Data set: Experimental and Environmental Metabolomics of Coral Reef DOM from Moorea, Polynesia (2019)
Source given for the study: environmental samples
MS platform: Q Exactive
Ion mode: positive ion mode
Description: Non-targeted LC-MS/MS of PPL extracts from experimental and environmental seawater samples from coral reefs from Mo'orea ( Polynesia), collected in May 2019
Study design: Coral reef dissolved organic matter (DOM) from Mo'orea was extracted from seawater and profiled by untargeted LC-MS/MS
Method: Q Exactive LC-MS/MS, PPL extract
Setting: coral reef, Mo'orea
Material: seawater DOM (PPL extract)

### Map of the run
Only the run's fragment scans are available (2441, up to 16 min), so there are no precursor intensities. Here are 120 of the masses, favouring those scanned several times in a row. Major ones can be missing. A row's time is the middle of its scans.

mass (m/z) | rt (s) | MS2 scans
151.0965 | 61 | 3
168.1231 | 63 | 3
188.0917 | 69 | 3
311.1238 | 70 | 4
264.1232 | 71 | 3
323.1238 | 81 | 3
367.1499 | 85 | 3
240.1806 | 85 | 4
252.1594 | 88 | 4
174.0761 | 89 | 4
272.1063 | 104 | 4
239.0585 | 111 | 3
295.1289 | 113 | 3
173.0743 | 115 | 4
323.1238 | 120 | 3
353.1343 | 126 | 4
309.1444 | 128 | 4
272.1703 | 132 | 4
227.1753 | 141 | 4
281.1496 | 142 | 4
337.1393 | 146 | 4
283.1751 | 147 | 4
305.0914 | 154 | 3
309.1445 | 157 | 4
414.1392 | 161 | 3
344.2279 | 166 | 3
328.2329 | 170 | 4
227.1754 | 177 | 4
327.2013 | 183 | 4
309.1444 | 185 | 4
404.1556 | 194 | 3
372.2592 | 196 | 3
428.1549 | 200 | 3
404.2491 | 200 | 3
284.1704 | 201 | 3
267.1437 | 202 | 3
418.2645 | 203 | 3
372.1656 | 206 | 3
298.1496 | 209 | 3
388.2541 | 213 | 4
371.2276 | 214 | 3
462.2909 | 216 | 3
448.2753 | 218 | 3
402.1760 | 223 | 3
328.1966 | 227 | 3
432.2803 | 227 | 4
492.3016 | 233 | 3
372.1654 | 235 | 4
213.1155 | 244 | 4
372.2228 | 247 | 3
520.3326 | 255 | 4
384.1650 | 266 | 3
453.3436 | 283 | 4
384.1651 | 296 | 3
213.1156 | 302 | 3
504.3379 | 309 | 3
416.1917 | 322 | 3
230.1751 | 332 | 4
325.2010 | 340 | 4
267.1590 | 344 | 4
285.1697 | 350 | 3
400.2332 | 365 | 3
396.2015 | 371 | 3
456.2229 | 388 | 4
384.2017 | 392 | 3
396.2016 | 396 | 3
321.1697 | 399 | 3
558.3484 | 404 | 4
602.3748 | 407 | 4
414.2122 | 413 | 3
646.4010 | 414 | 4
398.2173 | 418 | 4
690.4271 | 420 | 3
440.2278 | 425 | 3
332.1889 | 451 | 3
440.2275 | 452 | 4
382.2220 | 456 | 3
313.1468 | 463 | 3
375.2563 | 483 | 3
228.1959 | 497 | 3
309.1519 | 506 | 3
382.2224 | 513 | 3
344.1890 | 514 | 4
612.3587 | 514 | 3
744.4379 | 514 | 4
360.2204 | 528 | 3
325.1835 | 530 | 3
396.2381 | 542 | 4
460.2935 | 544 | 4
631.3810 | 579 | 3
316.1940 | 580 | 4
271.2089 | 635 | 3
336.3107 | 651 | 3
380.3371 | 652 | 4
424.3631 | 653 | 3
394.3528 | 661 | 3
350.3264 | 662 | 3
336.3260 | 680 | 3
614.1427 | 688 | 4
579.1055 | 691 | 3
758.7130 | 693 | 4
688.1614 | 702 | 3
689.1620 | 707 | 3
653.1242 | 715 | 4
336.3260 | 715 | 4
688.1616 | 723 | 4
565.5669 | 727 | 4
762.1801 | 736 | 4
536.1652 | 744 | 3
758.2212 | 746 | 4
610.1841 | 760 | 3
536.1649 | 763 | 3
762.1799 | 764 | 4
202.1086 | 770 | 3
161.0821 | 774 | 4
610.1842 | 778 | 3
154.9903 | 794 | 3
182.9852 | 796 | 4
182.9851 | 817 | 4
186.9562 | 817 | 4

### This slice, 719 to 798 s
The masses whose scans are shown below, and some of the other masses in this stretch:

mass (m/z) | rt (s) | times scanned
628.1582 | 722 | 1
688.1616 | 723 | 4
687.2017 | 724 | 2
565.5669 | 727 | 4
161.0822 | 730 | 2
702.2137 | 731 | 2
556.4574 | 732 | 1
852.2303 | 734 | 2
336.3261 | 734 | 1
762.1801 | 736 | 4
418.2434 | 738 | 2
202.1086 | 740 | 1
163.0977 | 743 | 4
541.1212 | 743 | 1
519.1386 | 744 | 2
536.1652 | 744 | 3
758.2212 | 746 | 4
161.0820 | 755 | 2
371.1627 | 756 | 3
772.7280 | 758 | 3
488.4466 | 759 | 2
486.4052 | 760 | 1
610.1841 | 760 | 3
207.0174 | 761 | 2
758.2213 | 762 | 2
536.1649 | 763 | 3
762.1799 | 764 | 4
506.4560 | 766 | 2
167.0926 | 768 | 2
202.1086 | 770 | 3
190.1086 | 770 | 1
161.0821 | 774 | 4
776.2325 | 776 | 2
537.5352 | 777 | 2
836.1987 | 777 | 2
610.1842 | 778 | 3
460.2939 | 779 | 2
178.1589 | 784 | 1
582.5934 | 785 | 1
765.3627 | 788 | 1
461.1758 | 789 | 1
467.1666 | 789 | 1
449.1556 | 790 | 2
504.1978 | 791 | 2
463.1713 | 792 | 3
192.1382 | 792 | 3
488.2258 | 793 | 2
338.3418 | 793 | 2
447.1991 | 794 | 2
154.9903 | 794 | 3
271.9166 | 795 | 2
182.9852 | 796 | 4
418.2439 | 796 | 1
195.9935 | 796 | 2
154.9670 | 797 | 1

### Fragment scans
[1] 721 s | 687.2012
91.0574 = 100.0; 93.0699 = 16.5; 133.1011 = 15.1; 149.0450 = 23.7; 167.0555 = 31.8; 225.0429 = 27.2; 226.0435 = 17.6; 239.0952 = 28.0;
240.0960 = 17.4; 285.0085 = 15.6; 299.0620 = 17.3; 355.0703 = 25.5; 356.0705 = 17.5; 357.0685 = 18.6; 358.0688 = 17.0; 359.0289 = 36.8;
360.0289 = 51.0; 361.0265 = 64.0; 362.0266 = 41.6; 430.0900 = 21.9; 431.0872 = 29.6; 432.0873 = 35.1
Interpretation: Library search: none. Formula: undetermined. By mass alone: 149.0450 C5H9O5+, 133.1011 C10H13+, 93.0699 C7H9+.

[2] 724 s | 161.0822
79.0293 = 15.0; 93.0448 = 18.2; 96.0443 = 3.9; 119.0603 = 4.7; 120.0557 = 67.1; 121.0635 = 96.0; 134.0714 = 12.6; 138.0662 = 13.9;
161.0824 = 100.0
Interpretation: Ion formula C8H9N4+; adduct and structure open. Confidence 1.00.
Peak formulas, by exact mass:
m/z 79.0293 C4H3N2+ (loss of C4H6N2)
m/z 93.0448 C5H5N2+ (loss of C3H4N2)
m/z 119.0603 C7H7N2+ (loss of CH2N2)
m/z 120.0557 C6H6N3+ (loss of C2H3N)
m/z 121.0635 C6H7N3+•
m/z 134.0714 C7H8N3+ (loss of HCN)
m/z 161.0824 C8H9N4+ (precursor)

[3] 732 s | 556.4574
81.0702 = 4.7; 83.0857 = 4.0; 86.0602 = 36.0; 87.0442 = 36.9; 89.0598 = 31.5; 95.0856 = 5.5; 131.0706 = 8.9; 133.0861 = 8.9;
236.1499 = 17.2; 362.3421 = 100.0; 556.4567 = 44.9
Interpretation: Ion formula probably C32H62NO6+. This ion alone may not settle the call. Confidence 0.78.
Peak formulas, by exact mass:
m/z 81.0702 C6H9+
m/z 83.0857 C6H11+
m/z 86.0602 C4H8NO+
m/z 87.0442 C4H7O2+
m/z 95.0856 C7H11+
m/z 131.0706 C6H11O3+
m/z 236.1499 C10H22NO5+
m/z 362.3421 C24H44NO+ (loss of C8H18O5)
m/z 556.4567 C32H62NO6+ (precursor)

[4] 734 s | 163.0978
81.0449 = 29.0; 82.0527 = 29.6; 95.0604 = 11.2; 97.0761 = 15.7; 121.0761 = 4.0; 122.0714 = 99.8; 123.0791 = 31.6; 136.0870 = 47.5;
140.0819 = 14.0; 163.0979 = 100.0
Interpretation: Ion formula C8H11N4+; adduct and structure open. Confidence 1.00.
Peak formulas, by exact mass:
m/z 81.0449 C4H5N2+ (loss of C4H6N2)
m/z 95.0604 C5H7N2+ (loss of C3H4N2)
m/z 97.0761 C5H9N2+ (loss of C3H2N2)
m/z 121.0761 C7H9N2+ (loss of CH2N2)
m/z 122.0714 C6H8N3+ (loss of C2H3N)
m/z 123.0791 C6H9N3+•
m/z 136.0870 C7H10N3+ (loss of HCN)
m/z 163.0979 C8H11N4+ (precursor)

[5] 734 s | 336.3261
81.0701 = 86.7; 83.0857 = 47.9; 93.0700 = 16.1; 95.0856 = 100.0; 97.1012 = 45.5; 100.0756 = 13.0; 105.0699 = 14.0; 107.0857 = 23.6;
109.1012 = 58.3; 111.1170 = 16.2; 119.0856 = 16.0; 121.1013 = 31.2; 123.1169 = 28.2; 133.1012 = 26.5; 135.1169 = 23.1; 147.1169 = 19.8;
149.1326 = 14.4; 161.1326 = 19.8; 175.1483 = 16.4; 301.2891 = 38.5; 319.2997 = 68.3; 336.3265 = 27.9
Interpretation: C22H42NO+; most likely C22H41NO as [M+H]+. No structure assigned. Confidence 0.95.
Peak formulas, by exact mass:
m/z 81.0701 C6H9+
m/z 83.0857 C6H11+
m/z 93.0700 C7H9+
m/z 95.0856 C7H11+
m/z 97.1012 C7H13+
m/z 100.0756 C5H10NO+
m/z 105.0699 C8H9+
m/z 107.0857 C8H11+
m/z 109.1012 C8H13+
m/z 111.1170 C8H15+
m/z 119.0856 C9H11+
m/z 121.1013 C9H13+
m/z 123.1169 C9H15+
m/z 133.1012 C10H13+
m/z 135.1169 C10H15+
m/z 147.1169 C11H15+
m/z 149.1326 C11H17+ (loss of C11H25NO)
m/z 161.1326 C12H17+
m/z 175.1483 C13H19+
m/z 301.2891 C22H37+ (loss of H2O + NH3)
m/z 319.2997 C22H39O+ (loss of NH3)
m/z 336.3265 C22H42NO+ (precursor)

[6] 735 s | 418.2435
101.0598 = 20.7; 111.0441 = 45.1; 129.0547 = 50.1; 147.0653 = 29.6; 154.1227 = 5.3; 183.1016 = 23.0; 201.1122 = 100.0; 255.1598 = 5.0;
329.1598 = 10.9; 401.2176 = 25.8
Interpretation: Ion formula C20H36NO8+; adduct and structure open. Confidence 1.00.
Peak formulas, by exact mass:
m/z 101.0598 C5H9O2+
m/z 111.0441 C6H7O2+
m/z 129.0547 C6H9O3+
m/z 147.0653 C6H11O4+
m/z 154.1227 C9H16NO+
m/z 183.1016 C10H15O3+
m/z 201.1122 C10H17O4+
m/z 255.1598 C14H23O4+ (loss of C6H13NO4)
m/z 329.1598 C16H25O7+ (loss of C4H11NO)
m/z 401.2176 C20H33O8+ (loss of NH3)

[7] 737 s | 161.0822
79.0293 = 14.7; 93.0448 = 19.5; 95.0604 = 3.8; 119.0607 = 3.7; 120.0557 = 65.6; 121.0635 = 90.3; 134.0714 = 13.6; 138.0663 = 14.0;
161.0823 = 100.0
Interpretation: Ion formula C8H9N4+; adduct and structure open. Confidence 1.00.
Peak formulas, by exact mass:
m/z 79.0293 C4H3N2+ (loss of C4H6N2)
m/z 93.0448 C5H5N2+ (loss of C3H4N2)
m/z 95.0604 C5H7N2+ (loss of C3H2N2)
m/z 119.0607 C7H7N2+ (loss of CH2N2)
m/z 120.0557 C6H6N3+ (loss of C2H3N)
m/z 121.0635 C6H7N3+•
m/z 134.0714 C7H8N3+ (loss of HCN)
m/z 161.0823 C8H9N4+ (precursor)

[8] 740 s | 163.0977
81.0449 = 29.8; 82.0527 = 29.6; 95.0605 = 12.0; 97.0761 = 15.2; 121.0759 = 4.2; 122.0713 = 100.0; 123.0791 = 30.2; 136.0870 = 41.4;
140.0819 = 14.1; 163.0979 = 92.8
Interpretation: Ion formula C8H11N4+; adduct and structure open. Confidence 1.00.
Peak formulas, by exact mass:
m/z 81.0449 C4H5N2+ (loss of C4H6N2)
m/z 95.0605 C5H7N2+ (loss of C3H4N2)
m/z 97.0761 C5H9N2+ (loss of C3H2N2)
m/z 121.0759 C7H9N2+ (loss of CH2N2)
m/z 122.0713 C6H8N3+ (loss of C2H3N)
m/z 123.0791 C6H9N3+•
m/z 136.0870 C7H10N3+ (loss of HCN)
m/z 163.0979 C8H11N4+ (precursor)

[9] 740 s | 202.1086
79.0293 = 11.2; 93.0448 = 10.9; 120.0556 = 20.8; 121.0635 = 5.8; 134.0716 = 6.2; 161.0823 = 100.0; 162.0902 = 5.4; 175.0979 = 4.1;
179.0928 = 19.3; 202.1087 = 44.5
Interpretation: Ion formula C10H12N5+; adduct and structure open. Confidence 0.99.
Peak formulas, by exact mass:
m/z 79.0293 C4H3N2+ (loss of C6H9N3)
m/z 93.0448 C5H5N2+ (loss of C5H7N3)
m/z 120.0556 C6H6N3+ (loss of C4H6N2)
m/z 134.0716 C7H8N3+ (loss of C3H4N2)
m/z 161.0823 C8H9N4+ (loss of C2H3N)
m/z 175.0979 C9H11N4+ (loss of HCN)
m/z 202.1087 C10H12N5+ (precursor)

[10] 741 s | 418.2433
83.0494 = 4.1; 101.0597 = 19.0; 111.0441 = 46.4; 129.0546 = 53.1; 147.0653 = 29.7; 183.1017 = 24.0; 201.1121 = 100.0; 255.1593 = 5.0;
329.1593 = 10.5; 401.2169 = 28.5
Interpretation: Level 3: C20H32O8 | [M+NH4]+ | (AA-BD)2 cylic or isomer | C1CCOC(=O)CCCCC(=O)OCCCCOC(=O)CCCCC(=O)OC1.
Peak formulas, by exact mass:
m/z 83.0494 C5H7O+
m/z 101.0597 C5H9O2+
m/z 111.0441 C6H7O2+
m/z 129.0546 C6H9O3+
m/z 147.0653 C6H11O4+
m/z 183.1017 C10H15O3+
m/z 201.1121 C10H17O4+
m/z 255.1593 C14H23O4+ (loss of C6H13NO4)
m/z 401.2169 C20H33O8+ (loss of NH3)

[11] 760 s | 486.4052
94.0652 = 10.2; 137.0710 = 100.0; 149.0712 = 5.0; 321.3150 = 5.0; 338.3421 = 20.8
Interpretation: Ion formula probably C30H52N3O2+. Confidence 0.55.
Peak formulas, by exact mass:
m/z 94.0652 C6H8N+
m/z 137.0710 C7H9N2O+
m/z 149.0712 C8H9N2O+
m/z 321.3150 C22H41O+ (loss of C8H11N3O)
m/z 338.3421 C22H44NO+ (loss of C8H8N2O)

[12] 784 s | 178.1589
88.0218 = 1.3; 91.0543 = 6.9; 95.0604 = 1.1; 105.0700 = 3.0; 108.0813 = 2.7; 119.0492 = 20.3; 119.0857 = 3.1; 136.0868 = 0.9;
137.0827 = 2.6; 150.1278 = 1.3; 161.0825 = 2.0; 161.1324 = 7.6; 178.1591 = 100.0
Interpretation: C12H20N+; most likely C12H19N as [M+H]+. No structure assigned. Confidence 0.92.
Peak formulas, by exact mass:
m/z 91.0543 C7H7+ (loss of C5H13N)
m/z 105.0700 C8H9+ (loss of C4H11N)
m/z 108.0813 C7H10N+ (loss of C5H10)
m/z 119.0857 C9H11+ (loss of C3H9N)
m/z 150.1278 C10H16N+ (loss of C2H4)
m/z 161.1324 C12H17+ (loss of NH3)
m/z 178.1591 C12H20N+ (precursor)

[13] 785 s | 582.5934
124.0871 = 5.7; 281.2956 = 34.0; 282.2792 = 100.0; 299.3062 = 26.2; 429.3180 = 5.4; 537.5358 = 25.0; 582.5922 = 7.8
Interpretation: Tentatively N-[2-(hexadecanoylamino)ethyl]octadecanamide, CCCCCCCCCCCCCCCCCC(=O)NCCNC(=O)CCCCCCCCCCCCCCC or a related isomer (C36H72N2O2, [M+NH4]+). Confidence 0.50.
Peak formulas, by exact mass:
m/z 124.0871 C6H10N3+
m/z 281.2956 C18H37N2+
m/z 282.2792 C18H36NO+
m/z 299.3062 C18H39N2O+
m/z 537.5358 C34H69N2O2+ (loss of C2H7N)
m/z 582.5922 C36H76N3O2+ (precursor)
Candidates for C36H72N2O2 [M+NH4]+, with the chance of each:
38% N-[2-(hexadecanoylamino)ethyl]octadecanamide, CCCCCCCCCCCCCCCCCC(=O)NCCNC(=O)CCCCCCCCCCCCCCC
62% not listed

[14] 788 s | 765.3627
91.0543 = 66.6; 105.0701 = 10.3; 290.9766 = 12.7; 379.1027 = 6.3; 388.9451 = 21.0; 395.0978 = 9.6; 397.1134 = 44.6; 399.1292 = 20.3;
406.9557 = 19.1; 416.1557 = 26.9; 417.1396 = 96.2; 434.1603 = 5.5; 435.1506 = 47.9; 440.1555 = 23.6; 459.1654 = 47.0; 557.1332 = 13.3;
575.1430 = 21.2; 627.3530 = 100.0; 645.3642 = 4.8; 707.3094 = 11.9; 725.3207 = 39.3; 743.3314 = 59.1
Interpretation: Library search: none. Formula: undetermined. By mass alone: 105.0701 C8H9+, 91.0543 C7H7+.

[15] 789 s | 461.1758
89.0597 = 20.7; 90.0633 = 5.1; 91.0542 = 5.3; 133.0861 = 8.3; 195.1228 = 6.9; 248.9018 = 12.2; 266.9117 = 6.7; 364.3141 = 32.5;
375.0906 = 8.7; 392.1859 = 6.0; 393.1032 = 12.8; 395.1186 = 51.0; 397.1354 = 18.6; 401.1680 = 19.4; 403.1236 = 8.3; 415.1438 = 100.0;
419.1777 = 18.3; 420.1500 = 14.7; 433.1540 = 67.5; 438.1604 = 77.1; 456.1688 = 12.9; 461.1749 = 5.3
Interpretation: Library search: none. Formula: undetermined. By mass alone: 133.0861 C6H13O3+, 91.0542 C7H7+, 89.0597 C4H9O2+.

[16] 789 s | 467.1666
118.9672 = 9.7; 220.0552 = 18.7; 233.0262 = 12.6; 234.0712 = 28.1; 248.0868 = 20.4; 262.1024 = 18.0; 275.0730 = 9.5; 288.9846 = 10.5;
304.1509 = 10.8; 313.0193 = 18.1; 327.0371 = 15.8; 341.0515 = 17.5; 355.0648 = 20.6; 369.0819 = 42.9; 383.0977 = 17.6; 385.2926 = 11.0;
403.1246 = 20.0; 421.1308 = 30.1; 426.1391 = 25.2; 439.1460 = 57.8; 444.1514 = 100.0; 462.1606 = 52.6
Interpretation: Reads as metal adduct ion. Confidence 0.59.

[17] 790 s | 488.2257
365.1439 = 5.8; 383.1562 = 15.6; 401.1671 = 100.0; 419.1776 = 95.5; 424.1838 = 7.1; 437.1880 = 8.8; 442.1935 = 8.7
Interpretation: Ion formula probably C21H39KNO9+. This ion alone may not settle the call. Some main peaks are unassigned, so the spectrum may be mixed.

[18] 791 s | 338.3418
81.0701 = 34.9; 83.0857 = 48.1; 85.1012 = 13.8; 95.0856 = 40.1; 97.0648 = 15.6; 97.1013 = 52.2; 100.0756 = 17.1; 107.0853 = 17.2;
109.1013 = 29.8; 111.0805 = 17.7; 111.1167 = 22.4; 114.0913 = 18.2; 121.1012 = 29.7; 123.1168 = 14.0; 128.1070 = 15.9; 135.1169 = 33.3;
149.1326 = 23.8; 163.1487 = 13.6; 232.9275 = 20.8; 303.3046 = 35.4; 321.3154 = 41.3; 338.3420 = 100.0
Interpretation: C22H44NO+; most likely C22H43NO as [M+H]+. No structure assigned. Confidence 0.97. Likely class: Fatty Acyls.
Peak formulas, by exact mass:
m/z 81.0701 C6H9+
m/z 83.0857 C6H11+
m/z 85.1012 C6H13+
m/z 95.0856 C7H11+
m/z 97.0648 C6H9O+
m/z 97.1013 C7H13+
m/z 100.0756 C5H10NO+
m/z 107.0853 C8H11+
m/z 109.1013 C8H13+
m/z 111.0805 C7H11O+
m/z 111.1167 C8H15+
m/z 114.0913 C6H12NO+
m/z 121.1012 C9H13+
m/z 123.1168 C9H15+
m/z 128.1070 C7H14NO+
m/z 135.1169 C10H15+
m/z 149.1326 C11H17+
m/z 163.1487 C12H19+
m/z 303.3046 C22H39+ (loss of H2O + NH3)
m/z 321.3154 C22H41O+ (loss of NH3)
m/z 338.3420 C22H44NO+ (precursor)

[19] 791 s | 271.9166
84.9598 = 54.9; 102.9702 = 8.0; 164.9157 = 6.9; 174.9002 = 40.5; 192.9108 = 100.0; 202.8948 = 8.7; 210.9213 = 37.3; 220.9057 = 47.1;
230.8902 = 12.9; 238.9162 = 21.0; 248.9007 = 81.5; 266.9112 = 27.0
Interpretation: Reads as inorganic or metal-containing ion. Confidence 0.80.

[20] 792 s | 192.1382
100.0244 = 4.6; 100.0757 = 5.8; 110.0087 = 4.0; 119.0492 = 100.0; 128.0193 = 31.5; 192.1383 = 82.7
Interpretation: Ion formula C12H18NO+; adduct and structure open. Confidence 1.00. Likely class: Benzene and substituted derivatives.
Peak formulas, by exact mass:
m/z 100.0757 C5H10NO+ (loss of C7H8)
m/z 119.0492 C8H7O+ (loss of C4H11N)
m/z 192.1383 C12H18NO+ (precursor)

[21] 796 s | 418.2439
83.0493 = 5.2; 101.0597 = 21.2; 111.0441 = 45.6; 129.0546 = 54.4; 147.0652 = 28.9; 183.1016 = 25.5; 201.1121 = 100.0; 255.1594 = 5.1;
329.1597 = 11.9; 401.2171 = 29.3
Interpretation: Formula C20H32O8, ion [M+NH4]+. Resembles (AA-BD)2 cylic (O=C1CCCCC(=O)OCCCCOC(=O)CCCCC(=O)OCCCCO1) but not peak for peak; possibly an isomer.
Peak formulas, by exact mass:
m/z 83.0493 C5H7O+
m/z 101.0597 C5H9O2+
m/z 111.0441 C6H7O2+
m/z 129.0546 C6H9O3+
m/z 147.0652 C6H11O4+
m/z 183.1016 C10H15O3+
m/z 201.1121 C10H17O4+
m/z 255.1594 C14H23O4+ (loss of C6H13NO4)
m/z 401.2171 C20H33O8+ (loss of NH3)

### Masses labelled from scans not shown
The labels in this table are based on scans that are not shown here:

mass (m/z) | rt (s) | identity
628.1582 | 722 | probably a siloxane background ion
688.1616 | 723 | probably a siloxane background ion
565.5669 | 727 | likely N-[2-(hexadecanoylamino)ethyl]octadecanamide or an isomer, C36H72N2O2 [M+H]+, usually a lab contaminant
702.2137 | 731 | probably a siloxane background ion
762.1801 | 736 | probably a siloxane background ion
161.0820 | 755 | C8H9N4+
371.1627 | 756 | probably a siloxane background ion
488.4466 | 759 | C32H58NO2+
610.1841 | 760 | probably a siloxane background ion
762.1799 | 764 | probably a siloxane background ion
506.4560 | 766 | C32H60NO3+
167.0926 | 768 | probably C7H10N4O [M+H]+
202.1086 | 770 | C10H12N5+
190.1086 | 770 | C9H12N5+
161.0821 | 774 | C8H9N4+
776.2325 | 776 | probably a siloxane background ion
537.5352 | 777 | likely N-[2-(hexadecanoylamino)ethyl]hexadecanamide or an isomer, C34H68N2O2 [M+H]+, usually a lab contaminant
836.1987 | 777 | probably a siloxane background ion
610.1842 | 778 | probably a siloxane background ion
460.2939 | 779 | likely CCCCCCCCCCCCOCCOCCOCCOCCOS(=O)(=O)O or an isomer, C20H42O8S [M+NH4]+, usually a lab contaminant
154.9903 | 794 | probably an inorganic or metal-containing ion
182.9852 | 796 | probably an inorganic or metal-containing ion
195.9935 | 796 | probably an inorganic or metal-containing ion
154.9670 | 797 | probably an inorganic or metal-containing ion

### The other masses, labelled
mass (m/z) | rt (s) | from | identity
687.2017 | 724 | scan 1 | no label
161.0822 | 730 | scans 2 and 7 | C8H9N4+
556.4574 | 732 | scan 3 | tentatively C32H62NO6+
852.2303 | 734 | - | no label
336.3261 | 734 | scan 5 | probably C22H41NO [M+H]+
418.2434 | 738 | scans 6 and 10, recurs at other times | tentatively (AA-BD)2 cylic or an isomer, C20H32O8 [M+NH4]+, usually a lab contaminant (perhaps background, or a peak's tail)
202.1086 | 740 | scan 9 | C10H12N5+
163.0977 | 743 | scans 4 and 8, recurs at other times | C8H11N4+ (perhaps background, or a peak's tail)
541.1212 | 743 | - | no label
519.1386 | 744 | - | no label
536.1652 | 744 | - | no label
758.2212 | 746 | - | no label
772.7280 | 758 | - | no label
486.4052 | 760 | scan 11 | tentatively C30H52N3O2+
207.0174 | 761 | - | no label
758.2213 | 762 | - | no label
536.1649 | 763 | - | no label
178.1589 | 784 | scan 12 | probably C12H19N [M+H]+
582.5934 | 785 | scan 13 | tentatively N-[2-(hexadecanoylamino)ethyl]octadecanamide or an isomer, C36H72N2O2 [M+NH4]+, usually a lab contaminant
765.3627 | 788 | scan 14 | no label
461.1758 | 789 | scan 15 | no label
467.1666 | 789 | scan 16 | probably a metal adduct ion
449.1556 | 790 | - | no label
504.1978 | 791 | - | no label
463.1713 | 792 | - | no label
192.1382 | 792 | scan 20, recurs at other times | C12H18NO+ (perhaps background, or a peak's tail)
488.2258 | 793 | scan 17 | tentatively C21H39KNO9+ (the spectrum may be mixed)
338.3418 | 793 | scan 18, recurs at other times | probably C22H43NO [M+H]+ (perhaps background, or a peak's tail)
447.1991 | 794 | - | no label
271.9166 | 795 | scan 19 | probably an inorganic or metal-containing ion
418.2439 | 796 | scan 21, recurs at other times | tentatively (AA-BD)2 cylic or an isomer, C20H32O8 [M+NH4]+, usually a lab contaminant (perhaps background, or a peak's tail)